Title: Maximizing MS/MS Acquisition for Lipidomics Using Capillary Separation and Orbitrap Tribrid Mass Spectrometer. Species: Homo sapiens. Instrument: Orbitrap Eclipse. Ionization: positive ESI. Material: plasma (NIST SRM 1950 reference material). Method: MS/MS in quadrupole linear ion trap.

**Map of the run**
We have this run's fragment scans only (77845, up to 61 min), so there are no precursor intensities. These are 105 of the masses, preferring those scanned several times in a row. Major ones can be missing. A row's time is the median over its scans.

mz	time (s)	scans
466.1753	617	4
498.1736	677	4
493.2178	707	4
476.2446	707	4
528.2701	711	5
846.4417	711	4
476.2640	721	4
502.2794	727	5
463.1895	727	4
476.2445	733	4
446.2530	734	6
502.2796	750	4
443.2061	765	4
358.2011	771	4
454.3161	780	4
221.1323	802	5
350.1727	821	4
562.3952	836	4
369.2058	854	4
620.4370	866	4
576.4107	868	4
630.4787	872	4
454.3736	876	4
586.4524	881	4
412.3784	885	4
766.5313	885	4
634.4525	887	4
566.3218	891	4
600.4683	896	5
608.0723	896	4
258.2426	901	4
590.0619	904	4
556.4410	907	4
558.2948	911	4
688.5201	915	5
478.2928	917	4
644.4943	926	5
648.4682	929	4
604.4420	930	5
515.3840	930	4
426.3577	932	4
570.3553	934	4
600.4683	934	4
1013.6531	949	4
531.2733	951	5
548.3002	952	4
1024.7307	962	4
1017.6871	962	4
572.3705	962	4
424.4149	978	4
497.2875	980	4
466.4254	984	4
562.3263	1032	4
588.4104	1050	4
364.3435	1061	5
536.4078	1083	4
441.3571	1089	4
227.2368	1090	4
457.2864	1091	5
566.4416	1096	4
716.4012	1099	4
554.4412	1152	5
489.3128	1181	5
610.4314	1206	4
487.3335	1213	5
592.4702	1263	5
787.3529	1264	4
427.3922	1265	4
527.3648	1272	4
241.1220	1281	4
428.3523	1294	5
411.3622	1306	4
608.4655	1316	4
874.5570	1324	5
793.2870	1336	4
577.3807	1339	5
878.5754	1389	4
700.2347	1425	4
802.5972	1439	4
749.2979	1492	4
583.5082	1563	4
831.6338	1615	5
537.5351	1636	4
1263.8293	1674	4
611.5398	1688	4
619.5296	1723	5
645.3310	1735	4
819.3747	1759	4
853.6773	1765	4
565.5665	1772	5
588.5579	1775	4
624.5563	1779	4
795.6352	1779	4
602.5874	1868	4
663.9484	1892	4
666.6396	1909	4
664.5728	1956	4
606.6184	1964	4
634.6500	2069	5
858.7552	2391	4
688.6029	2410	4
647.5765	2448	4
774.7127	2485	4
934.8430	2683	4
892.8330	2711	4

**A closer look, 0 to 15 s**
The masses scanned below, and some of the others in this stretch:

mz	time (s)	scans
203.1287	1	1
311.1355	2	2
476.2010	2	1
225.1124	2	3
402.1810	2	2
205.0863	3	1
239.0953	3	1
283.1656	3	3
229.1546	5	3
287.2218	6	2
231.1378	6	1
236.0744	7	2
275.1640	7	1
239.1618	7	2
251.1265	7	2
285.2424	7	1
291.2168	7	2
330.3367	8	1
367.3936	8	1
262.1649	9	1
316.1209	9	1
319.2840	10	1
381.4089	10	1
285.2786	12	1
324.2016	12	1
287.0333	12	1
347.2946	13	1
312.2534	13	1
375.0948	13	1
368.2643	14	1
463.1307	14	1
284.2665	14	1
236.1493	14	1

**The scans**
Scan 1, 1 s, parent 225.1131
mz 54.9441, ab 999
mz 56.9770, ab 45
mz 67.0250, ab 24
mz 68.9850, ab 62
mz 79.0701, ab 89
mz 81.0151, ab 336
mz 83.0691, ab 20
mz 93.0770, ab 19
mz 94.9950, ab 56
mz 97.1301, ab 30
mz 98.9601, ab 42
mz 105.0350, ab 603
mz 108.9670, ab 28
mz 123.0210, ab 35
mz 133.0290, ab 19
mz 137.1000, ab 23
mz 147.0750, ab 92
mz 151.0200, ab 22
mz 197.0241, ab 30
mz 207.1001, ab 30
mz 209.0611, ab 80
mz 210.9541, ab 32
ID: Tentative composition C12H17O4+. A better scan would help confirm this.

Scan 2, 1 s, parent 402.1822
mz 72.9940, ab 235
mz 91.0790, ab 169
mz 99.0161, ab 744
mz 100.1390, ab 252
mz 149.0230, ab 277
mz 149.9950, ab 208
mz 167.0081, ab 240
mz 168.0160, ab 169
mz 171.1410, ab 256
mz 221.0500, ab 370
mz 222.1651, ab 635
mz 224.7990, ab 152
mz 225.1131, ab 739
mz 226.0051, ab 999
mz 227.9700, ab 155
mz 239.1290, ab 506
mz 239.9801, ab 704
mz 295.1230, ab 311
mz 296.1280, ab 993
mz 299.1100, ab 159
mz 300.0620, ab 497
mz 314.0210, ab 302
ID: Tentative composition C21H25FN3O4+. Estimated probability 0.66.
Chance of each structure for C21H24FN3O4 [M+H]+:
- moxifloxacin, COc1c(N2CC3CCCNC3C2)c(F)cc2c(=O)c(C(=O)O)cn(C3CC3)c12 (0.24)
- not listed (0.76)
Assigned peaks:
- m/z 295.1230 C18H16FN2O+
- m/z 239.1290 C16H17NO+•
- m/z 222.1651 C14H21FN+
- m/z 168.0160 C6H4N2O4+•
- m/z 149.0230 C8H5O3+

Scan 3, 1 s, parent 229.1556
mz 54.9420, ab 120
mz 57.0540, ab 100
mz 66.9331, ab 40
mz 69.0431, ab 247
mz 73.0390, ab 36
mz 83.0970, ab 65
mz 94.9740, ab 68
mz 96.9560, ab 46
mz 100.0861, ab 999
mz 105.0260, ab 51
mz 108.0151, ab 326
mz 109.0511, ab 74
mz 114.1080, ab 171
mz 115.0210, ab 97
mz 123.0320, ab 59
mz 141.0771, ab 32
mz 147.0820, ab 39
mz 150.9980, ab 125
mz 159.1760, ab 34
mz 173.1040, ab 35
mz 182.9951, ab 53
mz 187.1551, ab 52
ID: Tentative composition C11H21N2O3+. A better scan would help confirm this. Some main peaks are unassigned, so the spectrum may be mixed.

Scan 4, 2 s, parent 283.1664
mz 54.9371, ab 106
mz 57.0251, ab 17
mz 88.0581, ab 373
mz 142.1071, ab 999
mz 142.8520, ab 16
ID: Tentative composition C14H23N2O4+. A better scan would help confirm this. Some main peaks are unassigned, so the spectrum may be mixed.

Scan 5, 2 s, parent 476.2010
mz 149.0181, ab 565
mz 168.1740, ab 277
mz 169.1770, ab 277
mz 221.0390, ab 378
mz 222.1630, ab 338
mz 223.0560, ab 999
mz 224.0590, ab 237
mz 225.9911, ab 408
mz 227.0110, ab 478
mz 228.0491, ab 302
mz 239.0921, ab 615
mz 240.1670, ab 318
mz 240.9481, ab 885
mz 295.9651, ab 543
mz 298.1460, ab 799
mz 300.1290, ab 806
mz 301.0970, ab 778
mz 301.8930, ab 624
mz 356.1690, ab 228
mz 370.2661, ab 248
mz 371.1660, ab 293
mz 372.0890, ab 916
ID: Unknown.

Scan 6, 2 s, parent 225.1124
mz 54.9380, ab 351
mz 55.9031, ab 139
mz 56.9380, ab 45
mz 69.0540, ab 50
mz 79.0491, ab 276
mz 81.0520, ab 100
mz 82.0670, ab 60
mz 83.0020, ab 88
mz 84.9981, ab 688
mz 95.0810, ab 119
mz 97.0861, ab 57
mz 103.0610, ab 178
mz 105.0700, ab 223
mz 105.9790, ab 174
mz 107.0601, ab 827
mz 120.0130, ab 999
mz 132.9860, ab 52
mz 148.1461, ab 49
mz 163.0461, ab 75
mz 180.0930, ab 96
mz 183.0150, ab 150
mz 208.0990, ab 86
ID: The ion is C12H17O4+. A better scan would help confirm this. Some main peaks are unassigned, so the spectrum may be mixed.

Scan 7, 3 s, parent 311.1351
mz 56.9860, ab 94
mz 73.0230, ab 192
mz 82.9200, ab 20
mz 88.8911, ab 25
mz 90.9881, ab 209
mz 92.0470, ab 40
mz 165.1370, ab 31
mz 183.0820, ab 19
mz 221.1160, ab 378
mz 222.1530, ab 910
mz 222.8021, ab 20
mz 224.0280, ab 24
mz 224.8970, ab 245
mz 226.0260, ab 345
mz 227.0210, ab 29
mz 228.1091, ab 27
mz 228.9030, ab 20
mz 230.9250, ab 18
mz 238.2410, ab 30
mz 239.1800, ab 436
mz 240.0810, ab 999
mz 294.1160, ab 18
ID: Likely siloxane background ion. A better scan would help confirm this. Estimated probability 0.93.

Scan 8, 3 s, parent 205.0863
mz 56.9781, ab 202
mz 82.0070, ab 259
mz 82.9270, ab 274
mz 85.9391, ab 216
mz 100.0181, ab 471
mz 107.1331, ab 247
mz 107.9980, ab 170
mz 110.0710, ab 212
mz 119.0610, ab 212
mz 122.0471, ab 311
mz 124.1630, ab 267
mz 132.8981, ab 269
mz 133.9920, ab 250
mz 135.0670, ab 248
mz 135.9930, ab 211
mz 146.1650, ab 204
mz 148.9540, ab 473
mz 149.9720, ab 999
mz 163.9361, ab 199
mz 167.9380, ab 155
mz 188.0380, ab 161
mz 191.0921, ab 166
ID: Not annotated.

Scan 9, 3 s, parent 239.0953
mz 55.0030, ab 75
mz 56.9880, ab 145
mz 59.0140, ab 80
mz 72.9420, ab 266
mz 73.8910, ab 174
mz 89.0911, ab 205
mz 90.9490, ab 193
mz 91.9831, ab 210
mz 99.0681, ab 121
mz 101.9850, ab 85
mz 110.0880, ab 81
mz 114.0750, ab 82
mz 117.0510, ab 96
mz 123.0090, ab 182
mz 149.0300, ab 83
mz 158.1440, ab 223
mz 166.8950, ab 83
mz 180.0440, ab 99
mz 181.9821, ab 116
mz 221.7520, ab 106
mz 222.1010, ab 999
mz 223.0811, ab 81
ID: Not annotated.

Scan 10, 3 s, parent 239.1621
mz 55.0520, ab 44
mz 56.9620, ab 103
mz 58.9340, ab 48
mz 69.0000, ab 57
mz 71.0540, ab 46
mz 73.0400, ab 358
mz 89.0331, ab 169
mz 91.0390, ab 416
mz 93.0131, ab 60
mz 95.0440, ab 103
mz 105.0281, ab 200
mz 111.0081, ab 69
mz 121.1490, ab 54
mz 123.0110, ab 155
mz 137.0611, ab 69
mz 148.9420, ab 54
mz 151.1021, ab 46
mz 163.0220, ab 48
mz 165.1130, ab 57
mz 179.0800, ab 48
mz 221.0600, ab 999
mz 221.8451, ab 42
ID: No annotation.

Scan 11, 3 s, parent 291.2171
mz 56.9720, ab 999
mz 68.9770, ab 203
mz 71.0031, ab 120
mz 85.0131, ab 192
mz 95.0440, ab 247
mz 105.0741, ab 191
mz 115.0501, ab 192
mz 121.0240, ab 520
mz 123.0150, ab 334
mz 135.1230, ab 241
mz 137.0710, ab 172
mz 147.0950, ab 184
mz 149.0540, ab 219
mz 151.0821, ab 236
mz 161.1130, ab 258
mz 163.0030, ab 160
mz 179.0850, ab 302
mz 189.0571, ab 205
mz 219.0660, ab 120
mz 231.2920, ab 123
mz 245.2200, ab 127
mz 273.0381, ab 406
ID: Not annotated.

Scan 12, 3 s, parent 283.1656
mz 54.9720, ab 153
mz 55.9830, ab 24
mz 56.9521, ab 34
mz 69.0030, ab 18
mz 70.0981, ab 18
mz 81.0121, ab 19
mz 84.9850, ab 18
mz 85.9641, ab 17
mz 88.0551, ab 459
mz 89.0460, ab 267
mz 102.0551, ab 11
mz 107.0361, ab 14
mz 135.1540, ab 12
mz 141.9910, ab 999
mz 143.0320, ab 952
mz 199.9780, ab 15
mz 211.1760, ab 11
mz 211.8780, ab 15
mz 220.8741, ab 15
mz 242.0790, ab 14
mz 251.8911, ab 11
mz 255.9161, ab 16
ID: Tentative composition C14H23N2O4+. A better scan would help confirm this. Some main peaks are unassigned, so the spectrum may be mixed.

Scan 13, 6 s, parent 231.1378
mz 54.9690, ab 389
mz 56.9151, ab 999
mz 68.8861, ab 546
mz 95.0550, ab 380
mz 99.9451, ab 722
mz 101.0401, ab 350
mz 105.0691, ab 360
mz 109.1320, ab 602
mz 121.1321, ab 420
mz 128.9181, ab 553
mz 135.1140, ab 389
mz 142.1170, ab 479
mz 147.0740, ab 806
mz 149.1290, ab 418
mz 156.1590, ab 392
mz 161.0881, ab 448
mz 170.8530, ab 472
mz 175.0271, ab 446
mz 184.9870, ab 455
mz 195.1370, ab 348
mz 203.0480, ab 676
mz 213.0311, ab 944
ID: Tentative composition C15H19O2+. Another ion of the same compound would help confirm this.

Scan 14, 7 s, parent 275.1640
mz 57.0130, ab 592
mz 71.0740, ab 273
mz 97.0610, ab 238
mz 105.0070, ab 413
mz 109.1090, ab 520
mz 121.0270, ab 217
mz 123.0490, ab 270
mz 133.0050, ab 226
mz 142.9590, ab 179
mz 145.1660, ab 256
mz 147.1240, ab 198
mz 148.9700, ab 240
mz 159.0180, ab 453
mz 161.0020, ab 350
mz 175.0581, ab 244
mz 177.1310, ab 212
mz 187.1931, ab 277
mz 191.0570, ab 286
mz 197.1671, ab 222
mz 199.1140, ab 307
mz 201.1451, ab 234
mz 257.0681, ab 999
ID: Unassigned.

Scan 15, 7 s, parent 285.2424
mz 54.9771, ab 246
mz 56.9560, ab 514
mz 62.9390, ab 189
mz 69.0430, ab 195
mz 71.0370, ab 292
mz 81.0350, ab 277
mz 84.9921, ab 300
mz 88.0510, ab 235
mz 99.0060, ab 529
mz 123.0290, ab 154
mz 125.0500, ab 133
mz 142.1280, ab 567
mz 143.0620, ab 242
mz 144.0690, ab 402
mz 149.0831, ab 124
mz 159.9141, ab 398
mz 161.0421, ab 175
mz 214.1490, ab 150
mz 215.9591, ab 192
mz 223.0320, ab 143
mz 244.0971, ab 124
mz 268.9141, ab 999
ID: Tentative composition C17H33O3+. Some main peaks are unassigned, so the spectrum may be mixed.

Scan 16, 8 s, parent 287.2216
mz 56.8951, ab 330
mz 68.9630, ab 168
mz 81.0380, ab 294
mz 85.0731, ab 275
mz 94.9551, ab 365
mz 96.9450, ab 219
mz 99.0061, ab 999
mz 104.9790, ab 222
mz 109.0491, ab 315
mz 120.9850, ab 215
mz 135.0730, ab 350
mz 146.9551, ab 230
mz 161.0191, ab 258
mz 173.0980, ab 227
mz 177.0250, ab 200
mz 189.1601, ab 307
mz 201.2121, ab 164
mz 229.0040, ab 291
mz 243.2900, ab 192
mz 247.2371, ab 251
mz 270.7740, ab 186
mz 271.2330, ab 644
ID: Not annotated.

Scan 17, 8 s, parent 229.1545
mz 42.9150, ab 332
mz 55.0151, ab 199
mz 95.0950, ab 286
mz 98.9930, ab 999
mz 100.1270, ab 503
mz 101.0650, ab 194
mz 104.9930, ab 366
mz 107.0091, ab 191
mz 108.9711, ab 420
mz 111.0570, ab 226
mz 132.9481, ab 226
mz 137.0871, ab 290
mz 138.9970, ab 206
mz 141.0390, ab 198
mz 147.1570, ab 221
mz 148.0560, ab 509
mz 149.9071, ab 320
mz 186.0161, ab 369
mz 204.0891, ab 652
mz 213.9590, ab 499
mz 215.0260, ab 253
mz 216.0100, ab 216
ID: Tentative composition C11H21N2O3+. A better scan would help confirm this. Some main peaks are unassigned, so the spectrum may be mixed.

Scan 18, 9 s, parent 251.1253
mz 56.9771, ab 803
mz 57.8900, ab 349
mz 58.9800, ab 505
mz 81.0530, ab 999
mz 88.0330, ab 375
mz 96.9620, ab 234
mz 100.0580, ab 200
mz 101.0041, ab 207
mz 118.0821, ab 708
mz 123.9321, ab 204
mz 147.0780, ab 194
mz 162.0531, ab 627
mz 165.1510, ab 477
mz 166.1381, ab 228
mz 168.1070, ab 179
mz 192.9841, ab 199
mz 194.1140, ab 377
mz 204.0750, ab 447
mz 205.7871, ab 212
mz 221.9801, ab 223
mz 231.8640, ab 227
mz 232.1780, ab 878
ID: Tentative composition C12H20NaO4+. Another ion of the same compound would help confirm this. Some main peaks are unassigned, so the spectrum may be mixed.

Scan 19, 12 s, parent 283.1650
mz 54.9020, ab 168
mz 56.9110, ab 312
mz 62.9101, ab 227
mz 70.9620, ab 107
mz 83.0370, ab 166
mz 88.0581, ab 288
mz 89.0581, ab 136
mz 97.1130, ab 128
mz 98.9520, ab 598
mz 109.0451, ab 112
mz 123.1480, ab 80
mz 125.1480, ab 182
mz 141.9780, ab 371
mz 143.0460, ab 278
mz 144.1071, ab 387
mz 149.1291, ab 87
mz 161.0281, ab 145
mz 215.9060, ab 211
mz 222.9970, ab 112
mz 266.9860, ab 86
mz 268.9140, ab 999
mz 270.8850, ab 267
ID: Tentative composition C14H23N2O4+. A better scan would help confirm this. Some main peaks are unassigned, so the spectrum may be mixed.

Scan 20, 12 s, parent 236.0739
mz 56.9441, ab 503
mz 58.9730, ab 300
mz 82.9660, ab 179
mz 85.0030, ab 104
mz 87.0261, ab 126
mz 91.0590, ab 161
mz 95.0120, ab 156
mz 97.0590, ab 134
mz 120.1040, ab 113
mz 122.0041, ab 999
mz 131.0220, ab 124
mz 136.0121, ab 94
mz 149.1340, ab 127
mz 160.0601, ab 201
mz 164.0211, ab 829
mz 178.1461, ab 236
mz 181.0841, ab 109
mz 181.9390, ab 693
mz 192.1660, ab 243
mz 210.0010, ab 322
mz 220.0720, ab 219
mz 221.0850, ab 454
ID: Unknown.

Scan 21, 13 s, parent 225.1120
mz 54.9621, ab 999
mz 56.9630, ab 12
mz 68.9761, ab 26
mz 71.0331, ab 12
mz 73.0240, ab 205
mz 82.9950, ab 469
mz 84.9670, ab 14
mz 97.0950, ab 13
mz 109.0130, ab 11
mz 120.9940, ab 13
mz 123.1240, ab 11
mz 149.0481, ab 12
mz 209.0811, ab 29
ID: The ion is C12H17O4+. A better scan would help confirm this. Some main peaks are unassigned, so the spectrum may be mixed.

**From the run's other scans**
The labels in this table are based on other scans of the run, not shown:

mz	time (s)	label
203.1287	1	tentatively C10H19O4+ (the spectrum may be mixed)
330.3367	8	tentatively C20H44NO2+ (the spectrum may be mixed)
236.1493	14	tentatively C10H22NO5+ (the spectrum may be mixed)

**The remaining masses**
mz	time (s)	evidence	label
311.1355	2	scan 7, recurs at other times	probably a siloxane background ion (perhaps background, or a peak's tail)
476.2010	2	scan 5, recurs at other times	unlabelled (perhaps background, or a peak's tail)
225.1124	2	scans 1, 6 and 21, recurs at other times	tentatively C12H17O4+ (perhaps background, or a peak's tail)
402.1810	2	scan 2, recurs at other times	tentatively C21H25FN3O4+ (perhaps background, or a peak's tail)
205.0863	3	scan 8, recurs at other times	unlabelled (perhaps background, or a peak's tail)
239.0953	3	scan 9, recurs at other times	unlabelled (perhaps background, or a peak's tail)
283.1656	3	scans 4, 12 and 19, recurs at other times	tentatively C14H23N2O4+ (the spectrum may be mixed) (perhaps background, or a peak's tail)
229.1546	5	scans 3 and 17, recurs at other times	tentatively C11H21N2O3+ (the spectrum may be mixed) (perhaps background, or a peak's tail)
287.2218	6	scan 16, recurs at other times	unlabelled (perhaps background, or a peak's tail)
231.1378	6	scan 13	tentatively C15H19O2+
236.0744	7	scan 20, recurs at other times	unlabelled (perhaps background, or a peak's tail)
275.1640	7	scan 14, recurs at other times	unlabelled (perhaps background, or a peak's tail)
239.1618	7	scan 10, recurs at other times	unlabelled (perhaps background, or a peak's tail)
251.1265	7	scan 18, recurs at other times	tentatively C12H20NaO4+ (the spectrum may be mixed) (perhaps background, or a peak's tail)
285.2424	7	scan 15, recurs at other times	tentatively C17H33O3+ (the spectrum may be mixed) (perhaps background, or a peak's tail)
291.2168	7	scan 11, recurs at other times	unlabelled (perhaps background, or a peak's tail)
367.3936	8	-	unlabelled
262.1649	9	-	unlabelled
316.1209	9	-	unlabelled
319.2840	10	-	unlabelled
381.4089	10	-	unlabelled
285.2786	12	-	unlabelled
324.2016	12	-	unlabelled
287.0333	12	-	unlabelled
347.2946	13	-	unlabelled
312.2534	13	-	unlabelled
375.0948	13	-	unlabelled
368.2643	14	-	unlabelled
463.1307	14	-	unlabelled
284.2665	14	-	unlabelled